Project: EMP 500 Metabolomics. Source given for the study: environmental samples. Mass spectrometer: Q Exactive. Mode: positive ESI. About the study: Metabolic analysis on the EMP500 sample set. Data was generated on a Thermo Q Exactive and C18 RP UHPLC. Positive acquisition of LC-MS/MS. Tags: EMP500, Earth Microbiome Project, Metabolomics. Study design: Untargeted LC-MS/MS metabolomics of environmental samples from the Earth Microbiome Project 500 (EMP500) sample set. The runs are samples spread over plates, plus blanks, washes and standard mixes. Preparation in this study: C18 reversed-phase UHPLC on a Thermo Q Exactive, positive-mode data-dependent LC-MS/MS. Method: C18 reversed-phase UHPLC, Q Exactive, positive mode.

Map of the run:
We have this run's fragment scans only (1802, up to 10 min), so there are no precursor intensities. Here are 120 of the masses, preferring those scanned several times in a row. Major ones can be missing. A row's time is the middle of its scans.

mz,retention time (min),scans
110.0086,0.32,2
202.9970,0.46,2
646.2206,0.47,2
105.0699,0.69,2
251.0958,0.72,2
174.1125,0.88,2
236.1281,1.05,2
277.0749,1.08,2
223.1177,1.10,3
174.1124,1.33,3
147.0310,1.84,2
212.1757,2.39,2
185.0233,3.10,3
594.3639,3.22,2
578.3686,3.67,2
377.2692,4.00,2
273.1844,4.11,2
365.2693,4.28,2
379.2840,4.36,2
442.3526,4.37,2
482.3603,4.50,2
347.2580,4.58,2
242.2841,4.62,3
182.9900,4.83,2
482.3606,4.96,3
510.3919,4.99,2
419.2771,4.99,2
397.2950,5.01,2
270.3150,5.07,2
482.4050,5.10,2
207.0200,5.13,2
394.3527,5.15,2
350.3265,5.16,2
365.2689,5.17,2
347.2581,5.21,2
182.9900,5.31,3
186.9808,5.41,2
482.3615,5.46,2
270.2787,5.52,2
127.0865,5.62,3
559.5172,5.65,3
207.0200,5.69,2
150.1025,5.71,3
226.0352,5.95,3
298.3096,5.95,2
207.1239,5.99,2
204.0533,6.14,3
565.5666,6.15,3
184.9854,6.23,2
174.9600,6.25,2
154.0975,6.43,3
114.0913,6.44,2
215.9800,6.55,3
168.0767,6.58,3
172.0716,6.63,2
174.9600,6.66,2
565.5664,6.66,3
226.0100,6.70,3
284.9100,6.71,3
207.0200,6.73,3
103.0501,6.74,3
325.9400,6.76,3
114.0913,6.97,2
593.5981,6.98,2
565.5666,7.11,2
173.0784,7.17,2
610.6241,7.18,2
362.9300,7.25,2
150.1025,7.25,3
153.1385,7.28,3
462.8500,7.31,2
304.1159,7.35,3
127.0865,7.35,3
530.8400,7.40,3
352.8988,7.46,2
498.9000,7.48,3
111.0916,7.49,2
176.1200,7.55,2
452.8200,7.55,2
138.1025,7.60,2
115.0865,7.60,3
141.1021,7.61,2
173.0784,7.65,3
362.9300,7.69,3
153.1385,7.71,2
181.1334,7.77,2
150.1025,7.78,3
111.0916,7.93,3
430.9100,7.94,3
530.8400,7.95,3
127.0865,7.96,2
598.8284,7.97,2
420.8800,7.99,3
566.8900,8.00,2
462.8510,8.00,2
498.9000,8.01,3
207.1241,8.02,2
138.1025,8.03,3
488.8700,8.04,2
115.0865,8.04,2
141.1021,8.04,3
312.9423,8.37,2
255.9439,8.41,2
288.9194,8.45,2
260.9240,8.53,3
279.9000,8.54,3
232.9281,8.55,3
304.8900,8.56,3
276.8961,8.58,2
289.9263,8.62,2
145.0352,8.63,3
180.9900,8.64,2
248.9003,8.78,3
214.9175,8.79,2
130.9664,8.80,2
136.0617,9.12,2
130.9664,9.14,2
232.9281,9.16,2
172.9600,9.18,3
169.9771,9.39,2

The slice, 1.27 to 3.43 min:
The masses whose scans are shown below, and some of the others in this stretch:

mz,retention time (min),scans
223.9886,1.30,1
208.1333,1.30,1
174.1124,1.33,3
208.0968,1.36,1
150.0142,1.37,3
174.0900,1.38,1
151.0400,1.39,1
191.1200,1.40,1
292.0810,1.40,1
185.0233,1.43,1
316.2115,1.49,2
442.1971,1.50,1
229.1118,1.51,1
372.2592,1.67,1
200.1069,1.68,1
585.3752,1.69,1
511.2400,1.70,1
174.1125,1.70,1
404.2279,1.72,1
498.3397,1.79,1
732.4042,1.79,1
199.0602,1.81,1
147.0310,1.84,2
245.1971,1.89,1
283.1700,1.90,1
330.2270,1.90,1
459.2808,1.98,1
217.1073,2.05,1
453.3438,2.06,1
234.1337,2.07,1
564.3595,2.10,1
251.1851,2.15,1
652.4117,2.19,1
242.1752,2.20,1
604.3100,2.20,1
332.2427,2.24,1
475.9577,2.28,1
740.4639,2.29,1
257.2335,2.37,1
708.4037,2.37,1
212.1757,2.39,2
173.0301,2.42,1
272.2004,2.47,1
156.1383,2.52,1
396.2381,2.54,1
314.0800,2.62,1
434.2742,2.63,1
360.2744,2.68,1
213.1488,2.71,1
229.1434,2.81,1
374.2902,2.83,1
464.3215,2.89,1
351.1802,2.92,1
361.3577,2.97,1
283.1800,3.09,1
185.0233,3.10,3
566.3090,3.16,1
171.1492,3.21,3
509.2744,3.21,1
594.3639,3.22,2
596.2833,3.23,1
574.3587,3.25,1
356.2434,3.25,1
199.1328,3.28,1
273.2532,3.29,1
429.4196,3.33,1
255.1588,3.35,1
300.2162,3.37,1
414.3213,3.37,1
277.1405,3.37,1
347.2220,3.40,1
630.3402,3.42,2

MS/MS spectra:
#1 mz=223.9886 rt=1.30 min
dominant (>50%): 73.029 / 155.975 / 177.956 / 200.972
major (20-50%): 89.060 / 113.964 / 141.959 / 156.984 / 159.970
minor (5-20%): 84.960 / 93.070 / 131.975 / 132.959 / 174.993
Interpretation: Reads as inorganic or metal-containing ion. Estimated probability 0.80.

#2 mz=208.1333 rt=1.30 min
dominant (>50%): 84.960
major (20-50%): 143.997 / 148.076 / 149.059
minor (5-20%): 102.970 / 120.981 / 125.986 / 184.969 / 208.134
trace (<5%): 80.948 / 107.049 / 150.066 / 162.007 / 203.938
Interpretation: Tentative composition C12H18NO2+. Some main peaks are unassigned, so the spectrum may be mixed.

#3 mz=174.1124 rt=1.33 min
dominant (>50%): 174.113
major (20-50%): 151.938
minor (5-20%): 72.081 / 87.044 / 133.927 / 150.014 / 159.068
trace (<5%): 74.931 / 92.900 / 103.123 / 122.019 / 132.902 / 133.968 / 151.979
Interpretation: Ion formula C8H16NO3+; adduct and structure open. This scan alone may not settle the call.

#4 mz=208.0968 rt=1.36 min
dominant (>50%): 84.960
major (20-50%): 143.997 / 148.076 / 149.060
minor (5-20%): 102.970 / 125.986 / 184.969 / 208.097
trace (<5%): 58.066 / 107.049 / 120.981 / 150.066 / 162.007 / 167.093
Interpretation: Ion formula C11H14NO3+; adduct and structure open. Another ion of the same compound would help confirm this. Some main peaks are unassigned, so the spectrum may be mixed.

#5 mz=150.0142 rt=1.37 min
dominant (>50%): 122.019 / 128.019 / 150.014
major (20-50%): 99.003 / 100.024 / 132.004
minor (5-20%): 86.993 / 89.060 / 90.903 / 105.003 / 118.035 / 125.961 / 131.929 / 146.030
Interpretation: Losses from the precursor: H2O to 132.004, CO to 122.019. No confident formula. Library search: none.

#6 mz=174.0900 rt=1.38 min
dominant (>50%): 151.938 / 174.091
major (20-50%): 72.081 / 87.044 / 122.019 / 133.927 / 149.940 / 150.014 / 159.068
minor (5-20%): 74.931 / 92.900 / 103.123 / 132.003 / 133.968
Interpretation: Fragments with one fitting formula: 72.081 C4H10N+. No confident formula. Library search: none.

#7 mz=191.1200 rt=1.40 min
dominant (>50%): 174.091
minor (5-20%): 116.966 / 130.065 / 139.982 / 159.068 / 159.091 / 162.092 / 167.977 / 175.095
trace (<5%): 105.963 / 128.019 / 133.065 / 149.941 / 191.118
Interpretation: Fragments with one fitting formula: 130.065 C9H8N+. No confident formula. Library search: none.

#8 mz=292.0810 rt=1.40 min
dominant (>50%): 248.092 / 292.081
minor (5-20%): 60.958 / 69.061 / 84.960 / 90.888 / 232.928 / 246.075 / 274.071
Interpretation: Tentative composition C14H14NO6+. Estimated probability 0.62.
Peak assignments:
  246.075 C13H12NO4+ (loss of CH2O2)
  248.092 C13H14NO4+ (loss of CO2)
  274.071 C14H12NO5+ (loss of H2O)
  292.081 precursor

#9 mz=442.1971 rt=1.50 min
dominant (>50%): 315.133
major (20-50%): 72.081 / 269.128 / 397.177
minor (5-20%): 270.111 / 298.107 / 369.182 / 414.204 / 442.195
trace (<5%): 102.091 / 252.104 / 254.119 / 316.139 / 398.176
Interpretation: Ion C23H28N3O6+, likely [M+H]+ of C23H27N3O6; structure open. Estimated probability 0.98.
Chance of each structure for C23H27N3O6 [M+H]+:
  17% CC(C)C1NC(=O)C(N)Cc2ccc(O)c(c2)Oc2ccc(cc2)CC(C(=O)O)NC1=O (in silico)
  3% CCCC1NC(=O)C(N)Cc2ccc(O)c(c2)Oc2ccc(cc2)CC(C(=O)O)NC1=O (in silico)
  80% something else
Peak assignments:
  72.081 C4H10N+
  254.119 C16H16NO2+
  269.128 C16H17N2O2+
  270.111 C16H16NO3+
  298.107 C17H16NO4+
  315.133 C17H19N2O4+
  369.182 C21H25N2O4+ (loss of C2H3NO2)
  397.177 C22H25N2O5+ (loss of CH3NO)
  414.204 C22H28N3O5+ (loss of CO)
  442.195 precursor

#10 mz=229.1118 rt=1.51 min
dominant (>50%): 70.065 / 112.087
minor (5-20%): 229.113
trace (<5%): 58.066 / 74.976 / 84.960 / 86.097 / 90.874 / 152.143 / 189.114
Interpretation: Ranked ion formulas (unconfirmed): C9H17N4OS+, score 0.71. If right, neutral C9H16N4OS, [M+H]+. Assuming C9H17N4OS+: peaks explained: 112.087 C5H10N3+, 70.065 C4H8N+. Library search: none.

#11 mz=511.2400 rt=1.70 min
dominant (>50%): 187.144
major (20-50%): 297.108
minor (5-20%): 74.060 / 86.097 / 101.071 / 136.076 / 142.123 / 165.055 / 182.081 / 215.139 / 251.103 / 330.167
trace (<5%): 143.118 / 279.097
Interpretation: Ion C23H35N4O9+, likely [M+H]+ of C23H34N4O9; structure open. Estimated probability 1.00.
Peak assignments:
  74.060 C3H8NO+
  86.097 C5H12N+
  101.071 C4H9N2O+
  136.076 C8H10NO+
  142.123 C8H16NO+
  143.118 C7H15N2O+
  165.055 C9H9O3+
  182.081 C9H12NO3+
  187.144 C9H19N2O2+
  215.139 C10H19N2O3+
  251.103 C12H15N2O4+
  297.108 C13H17N2O6+
  330.167 C14H24N3O6+

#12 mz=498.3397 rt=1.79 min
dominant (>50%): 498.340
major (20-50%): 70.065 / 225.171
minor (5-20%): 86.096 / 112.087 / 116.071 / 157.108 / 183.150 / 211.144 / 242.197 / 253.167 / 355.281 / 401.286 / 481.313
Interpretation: Ion C23H44N7O5+, likely [M+H]+ of C23H43N7O5; structure open. Estimated probability 0.98. Likely class: Polypeptides.
Peak assignments:
  70.065 C4H8N+
  86.096 C5H12N+
  112.087 C5H10N3+
  116.071 C5H10NO2+
  157.108 C6H13N4O+
  183.150 C10H19N2O+
  211.144 C11H19N2O2+
  225.171 C11H21N4O+
  242.197 C11H24N5O+
  253.167 C12H21N4O2+
  355.281 C17H35N6O2+
  401.286 C18H37N6O4+ (loss of C5H7NO)
  481.313 C23H41N6O5+ (loss of NH3)
  498.340 precursor

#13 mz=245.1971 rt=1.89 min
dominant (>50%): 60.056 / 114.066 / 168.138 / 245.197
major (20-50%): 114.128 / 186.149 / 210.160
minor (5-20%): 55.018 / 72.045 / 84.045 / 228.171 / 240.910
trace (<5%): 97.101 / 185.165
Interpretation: Ion C11H25N4O2+, likely [M+H]+ of C11H24N4O2; structure open. Estimated probability 0.76. Likely class: Carboxylic acids and derivatives.
Peak assignments:
  55.018 C3H3O+
  72.045 C3H6NO+
  84.045 C4H6NO+
  114.066 C4H8N3O+
  114.128 C7H16N+
  168.138 C10H18NO+ (loss of CH7N3O)
  186.149 C10H20NO2+ (loss of CH5N3)
  210.160 C11H20N3O+ (loss of H2O + NH3)
  228.171 C11H22N3O2+ (loss of NH3)
  245.197 precursor

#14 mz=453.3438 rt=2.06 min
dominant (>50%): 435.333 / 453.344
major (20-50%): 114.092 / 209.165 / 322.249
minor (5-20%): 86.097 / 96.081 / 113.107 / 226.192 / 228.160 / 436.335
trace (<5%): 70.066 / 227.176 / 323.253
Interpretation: Ion formula C24H45N4O4+; adduct and structure open. Estimated probability 0.99. Likely class: Lactams.
Peak assignments:
  70.066 C4H8N+
  86.097 C5H12N+
  96.081 C6H10N+
  113.107 C6H13N2+
  114.092 C6H12NO+
  209.165 C12H21N2O+
  226.192 C12H24N3O+
  227.176 C12H23N2O2+
  228.160 C12H22NO3+
  322.249 C18H32N3O2+
  435.333 C24H43N4O3+ (loss of H2O)
  453.344 precursor

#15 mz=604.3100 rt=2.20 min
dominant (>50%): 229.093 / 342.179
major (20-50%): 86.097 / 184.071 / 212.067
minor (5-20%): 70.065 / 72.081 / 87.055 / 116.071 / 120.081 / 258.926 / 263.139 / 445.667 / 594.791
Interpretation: Fragments with one fitting formula: 120.081 C8H10N+, 116.071 C5H10NO2+, 87.055 C3H7N2O+, 86.097 C5H12N+, 72.081 C4H10N+, 70.065 C4H8N+. No confident formula. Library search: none.

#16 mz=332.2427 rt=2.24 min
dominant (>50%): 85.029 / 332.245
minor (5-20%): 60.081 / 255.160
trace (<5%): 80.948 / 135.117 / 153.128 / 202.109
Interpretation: [M+H]+ of CAR 10:0;O, C17H33NO5 (rule-based lipid annotation).
Peak assignments:
  60.081 C3H10N+
  85.029 C4H5O2+
  153.128 C10H17O+
  255.160 C14H23O4+
  332.245 precursor

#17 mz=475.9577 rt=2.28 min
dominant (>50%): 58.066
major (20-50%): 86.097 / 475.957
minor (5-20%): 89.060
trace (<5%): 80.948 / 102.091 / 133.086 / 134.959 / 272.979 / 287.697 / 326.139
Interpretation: Fragments with one fitting formula: 89.060 C4H9O2+, 86.097 C5H12N+, 58.066 C3H8N+. No confident formula. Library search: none.

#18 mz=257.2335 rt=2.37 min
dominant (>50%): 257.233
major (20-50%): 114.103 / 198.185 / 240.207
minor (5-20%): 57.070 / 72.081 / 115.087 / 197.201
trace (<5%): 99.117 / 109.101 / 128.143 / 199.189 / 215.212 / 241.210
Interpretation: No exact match. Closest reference: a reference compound, CCCCC(=O)NCCCCN=C(N)N ([M+H]+ 215.1866), shifted by +42.0470 (+C3H6). 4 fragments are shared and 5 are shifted. So [M+H]+ of C13H28N4O.
Peak assignments:
  57.070 C4H9+
  72.081 C4H10N+
  99.117 C7H15+
  114.103 C5H12N3+
  115.087 C5H11N2O+
  197.201 C12H25N2+ (loss of CH4N2O)
  198.185 C12H24NO+ (loss of CH5N3)
  215.212 C12H27N2O+ (loss of CH2N2)
  240.207 C13H26N3O+ (loss of NH3)
  257.233 precursor

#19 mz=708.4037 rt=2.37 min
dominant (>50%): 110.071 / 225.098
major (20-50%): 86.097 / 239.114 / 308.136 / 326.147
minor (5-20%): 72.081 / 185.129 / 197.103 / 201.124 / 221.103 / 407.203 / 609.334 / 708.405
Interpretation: Ion C32H54N9O9+, likely [M+H]+ of C32H53N9O9; structure open. Estimated probability 0.99.
Peak assignments:
  72.081 C4H10N+
  86.097 C5H12N+
  110.071 C5H8N3+
  185.129 C9H17N2O2+
  197.103 C8H13N4O2+
  201.124 C9H17N2O3+
  221.103 C10H13N4O2+
  225.098 C9H13N4O3+
  609.334 C27H45N8O8+ (loss of C5H9NO)
  708.405 precursor

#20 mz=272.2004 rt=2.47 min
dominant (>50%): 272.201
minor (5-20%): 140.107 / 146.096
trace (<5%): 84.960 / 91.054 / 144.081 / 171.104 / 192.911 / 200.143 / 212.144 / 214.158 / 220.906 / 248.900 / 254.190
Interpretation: Tentative composition C18H26NO+. Estimated probability 0.77.
Peak assignments:
  91.054 C7H7+
  140.107 C8H14NO+
  144.081 C10H10N+
  146.096 C10H12N+
  171.104 C12H13N+•
  200.143 C14H18N+ (loss of C4H8O)
  212.144 C15H18N+ (loss of C3H8O)
  214.158 C15H20N+ (loss of C3H6O)
  254.190 C18H24N+ (loss of H2O)
  272.201 precursor

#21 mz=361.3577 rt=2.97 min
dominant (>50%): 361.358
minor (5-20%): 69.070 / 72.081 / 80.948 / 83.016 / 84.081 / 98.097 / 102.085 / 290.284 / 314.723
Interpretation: Ion formula C24H45N2+; adduct and structure open. Estimated probability 0.96.
Peak assignments:
  69.070 C5H9+
  72.081 C4H10N+
  84.081 C5H10N+
  98.097 C6H12N+
  290.284 C20H36N+ (loss of C4H9N)
  361.358 precursor

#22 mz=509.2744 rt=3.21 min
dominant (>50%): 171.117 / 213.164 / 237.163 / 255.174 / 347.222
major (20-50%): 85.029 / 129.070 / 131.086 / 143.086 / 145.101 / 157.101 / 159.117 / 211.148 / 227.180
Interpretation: Ion formula C27H41O9+; adduct and structure open. Estimated probability 0.97.
Peak assignments:
  85.029 C4H5O2+
  129.070 C10H9+
  131.086 C10H11+
  143.086 C11H11+
  145.101 C11H13+
  157.101 C12H13+
  159.117 C12H15+
  171.117 C13H15+
  211.148 C16H19+
  213.164 C16H21+
  227.180 C17H23+
  237.163 C18H21+
  255.174 C18H23O+
  347.222 C21H31O4+

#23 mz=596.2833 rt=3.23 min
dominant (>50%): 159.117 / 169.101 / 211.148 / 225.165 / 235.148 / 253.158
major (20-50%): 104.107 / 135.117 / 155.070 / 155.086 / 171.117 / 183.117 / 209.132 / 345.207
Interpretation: Fragments with one fitting formula: 171.117 C13H15+, 169.101 C13H13+, 159.117 C12H15+, 155.086 C12H11+, 135.117 C10H15+, 104.107 C5H14NO+. No confident formula. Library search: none.

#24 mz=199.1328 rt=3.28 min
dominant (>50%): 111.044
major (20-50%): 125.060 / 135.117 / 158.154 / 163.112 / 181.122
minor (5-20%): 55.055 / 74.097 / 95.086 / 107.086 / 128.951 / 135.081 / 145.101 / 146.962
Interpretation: Ion formula C11H19O3+; adduct and structure open. Estimated probability 1.00.
Peak assignments:
  55.055 C4H7+
  95.086 C7H11+
  107.086 C8H11+ (loss of C3H8O3)
  111.044 C6H7O2+ (loss of C5H12O)
  125.060 C7H9O2+ (loss of C4H10O)
  135.081 C9H11O+
  135.117 C10H15+ (loss of CH2O2 + H2O)
  145.101 C11H13+ (loss of 3 H2O)
  163.112 C11H15O+ (loss of 2 H2O)
  181.122 C11H17O2+ (loss of H2O)

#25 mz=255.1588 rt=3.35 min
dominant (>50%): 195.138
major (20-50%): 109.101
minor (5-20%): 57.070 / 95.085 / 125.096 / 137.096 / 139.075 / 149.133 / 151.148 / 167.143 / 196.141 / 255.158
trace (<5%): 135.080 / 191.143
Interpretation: Ion formula C14H23O4+; adduct and structure open. Estimated probability 0.99.
Peak assignments:
  57.070 C4H9+
  95.085 C7H11+
  109.101 C8H13+
  125.096 C8H13O+
  135.080 C9H11O+
  137.096 C9H13O+
  139.075 C8H11O2+
  149.133 C11H17+
  151.148 C11H19+
  167.143 C11H19O+ (loss of C3H4O3)
  191.143 C13H19O+ (loss of CH2O2 + H2O)
  195.138 C12H19O2+ (loss of C2H4O2)
  255.158 precursor

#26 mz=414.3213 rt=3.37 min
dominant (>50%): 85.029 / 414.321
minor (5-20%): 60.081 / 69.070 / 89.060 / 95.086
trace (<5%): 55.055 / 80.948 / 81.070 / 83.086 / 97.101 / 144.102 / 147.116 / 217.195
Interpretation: [M+H]+ of CAR 16:1;O, C23H43NO5 (rule-based lipid annotation).
Peak assignments:
  55.055 C4H7+
  60.081 C3H10N+
  69.070 C5H9+
  81.070 C6H9+
  85.029 C4H5O2+
  95.086 C7H11+
  97.101 C7H13+
  414.321 precursor

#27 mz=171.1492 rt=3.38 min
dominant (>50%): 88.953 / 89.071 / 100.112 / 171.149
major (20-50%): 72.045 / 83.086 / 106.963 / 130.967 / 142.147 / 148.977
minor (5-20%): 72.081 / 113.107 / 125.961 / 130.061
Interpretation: Ion C9H19N2O+, likely [M+H]+ of C9H18N2O; structure open. Estimated probability 0.90.
Chance of each structure for C9H18N2O [M+H]+:
  33% 3-Cyclohexyl-1,1-dimethylurea, CN(C)C(=O)NC1CCCCC1
  4% 1-Cyclohexyl-3-ethylurea, CCNC(=O)NC1CCCCC1
  63% something else
Peak assignments:
  72.045 C3H6NO+ (loss of C6H13N)
  72.081 C4H10N+ (loss of C5H9NO)
  83.086 C6H11+ (loss of C3H8N2O)
  89.071 C3H9N2O+ (loss of C6H10)
  100.112 C6H14N+ (loss of C3H5NO)
  113.107 C6H13N2+ (loss of C3H6O)
  171.149 precursor

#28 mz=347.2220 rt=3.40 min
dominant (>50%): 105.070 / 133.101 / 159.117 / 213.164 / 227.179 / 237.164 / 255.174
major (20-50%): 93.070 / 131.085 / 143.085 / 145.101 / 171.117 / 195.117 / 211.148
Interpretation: Ion formula C21H31O4+; adduct and structure open. Estimated probability 1.00.
Peak assignments:
  93.070 C7H9+
  105.070 C8H9+
  131.085 C10H11+
  133.101 C10H13+
  143.085 C11H11+
  145.101 C11H13+
  159.117 C12H15+
  171.117 C13H15+
  211.148 C16H19+
  213.164 C16H21+
  227.179 C17H23+
  237.164 C18H21+
  255.174 C18H23O+ (loss of C3H8O3)

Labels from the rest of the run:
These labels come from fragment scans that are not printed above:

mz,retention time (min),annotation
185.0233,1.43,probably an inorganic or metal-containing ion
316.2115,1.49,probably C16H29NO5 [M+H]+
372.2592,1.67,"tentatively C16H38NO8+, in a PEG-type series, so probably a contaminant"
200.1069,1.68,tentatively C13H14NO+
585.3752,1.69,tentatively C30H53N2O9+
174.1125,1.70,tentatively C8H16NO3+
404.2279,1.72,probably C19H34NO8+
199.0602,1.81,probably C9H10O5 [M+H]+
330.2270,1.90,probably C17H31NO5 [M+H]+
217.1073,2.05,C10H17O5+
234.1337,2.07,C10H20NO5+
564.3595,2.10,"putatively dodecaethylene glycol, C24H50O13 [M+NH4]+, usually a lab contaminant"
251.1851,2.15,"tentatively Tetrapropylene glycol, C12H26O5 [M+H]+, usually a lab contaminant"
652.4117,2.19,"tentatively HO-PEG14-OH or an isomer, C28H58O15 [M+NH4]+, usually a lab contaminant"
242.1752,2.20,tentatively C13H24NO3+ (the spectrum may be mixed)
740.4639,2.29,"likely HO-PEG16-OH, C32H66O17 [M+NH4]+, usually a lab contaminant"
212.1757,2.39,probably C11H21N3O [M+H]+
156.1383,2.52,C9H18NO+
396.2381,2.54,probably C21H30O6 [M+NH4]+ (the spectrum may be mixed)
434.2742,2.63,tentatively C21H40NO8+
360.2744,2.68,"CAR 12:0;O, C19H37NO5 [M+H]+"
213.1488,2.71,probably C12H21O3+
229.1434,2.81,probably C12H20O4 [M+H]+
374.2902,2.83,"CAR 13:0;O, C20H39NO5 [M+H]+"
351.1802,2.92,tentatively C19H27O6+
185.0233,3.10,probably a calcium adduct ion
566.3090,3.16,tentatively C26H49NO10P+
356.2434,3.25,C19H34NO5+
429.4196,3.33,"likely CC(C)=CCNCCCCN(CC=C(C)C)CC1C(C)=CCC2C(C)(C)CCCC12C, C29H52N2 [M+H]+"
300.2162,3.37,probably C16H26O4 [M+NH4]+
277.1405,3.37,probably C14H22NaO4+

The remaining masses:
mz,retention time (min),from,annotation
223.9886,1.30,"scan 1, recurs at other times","probably an inorganic or metal-containing ion (perhaps background, or a peak's tail)"
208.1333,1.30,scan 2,tentatively C12H18NO2+ (the spectrum may be mixed)
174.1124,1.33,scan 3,probably C8H16NO3+
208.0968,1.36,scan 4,probably C11H14NO3+ (the spectrum may be mixed)
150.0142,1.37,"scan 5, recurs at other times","unassigned (perhaps background, or a peak's tail)"
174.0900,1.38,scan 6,unassigned
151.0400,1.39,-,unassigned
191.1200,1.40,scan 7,unassigned
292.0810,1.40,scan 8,tentatively C14H14NO6+
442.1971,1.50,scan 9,probably C23H27N3O6 [M+H]+
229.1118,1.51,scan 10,unassigned
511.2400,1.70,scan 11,probably C23H34N4O9 [M+H]+
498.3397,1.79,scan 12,probably C23H43N7O5 [M+H]+
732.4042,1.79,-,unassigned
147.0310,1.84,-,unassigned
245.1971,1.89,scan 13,probably C11H24N4O2 [M+H]+
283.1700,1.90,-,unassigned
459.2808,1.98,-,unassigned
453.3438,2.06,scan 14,C24H45N4O4+
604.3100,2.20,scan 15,unassigned
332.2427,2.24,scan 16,"CAR 10:0;O, C17H33NO5 [M+H]+"
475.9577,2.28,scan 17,unassigned
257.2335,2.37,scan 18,probably C13H28N4O [M+H]+
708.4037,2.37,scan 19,probably C32H53N9O9 [M+H]+
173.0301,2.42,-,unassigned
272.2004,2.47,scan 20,tentatively C18H26NO+
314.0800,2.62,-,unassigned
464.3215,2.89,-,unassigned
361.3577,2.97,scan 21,C24H45N2+
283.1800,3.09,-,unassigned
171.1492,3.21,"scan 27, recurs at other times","probably C9H18N2O [M+H]+ (perhaps background, or a peak's tail)"
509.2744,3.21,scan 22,C27H41O9+
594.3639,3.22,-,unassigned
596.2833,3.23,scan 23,unassigned
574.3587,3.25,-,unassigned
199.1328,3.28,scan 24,C11H19O3+
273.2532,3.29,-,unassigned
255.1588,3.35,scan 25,C14H23O4+
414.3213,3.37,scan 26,"CAR 16:1;O, C23H43NO5 [M+H]+"
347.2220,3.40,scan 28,C21H31O4+
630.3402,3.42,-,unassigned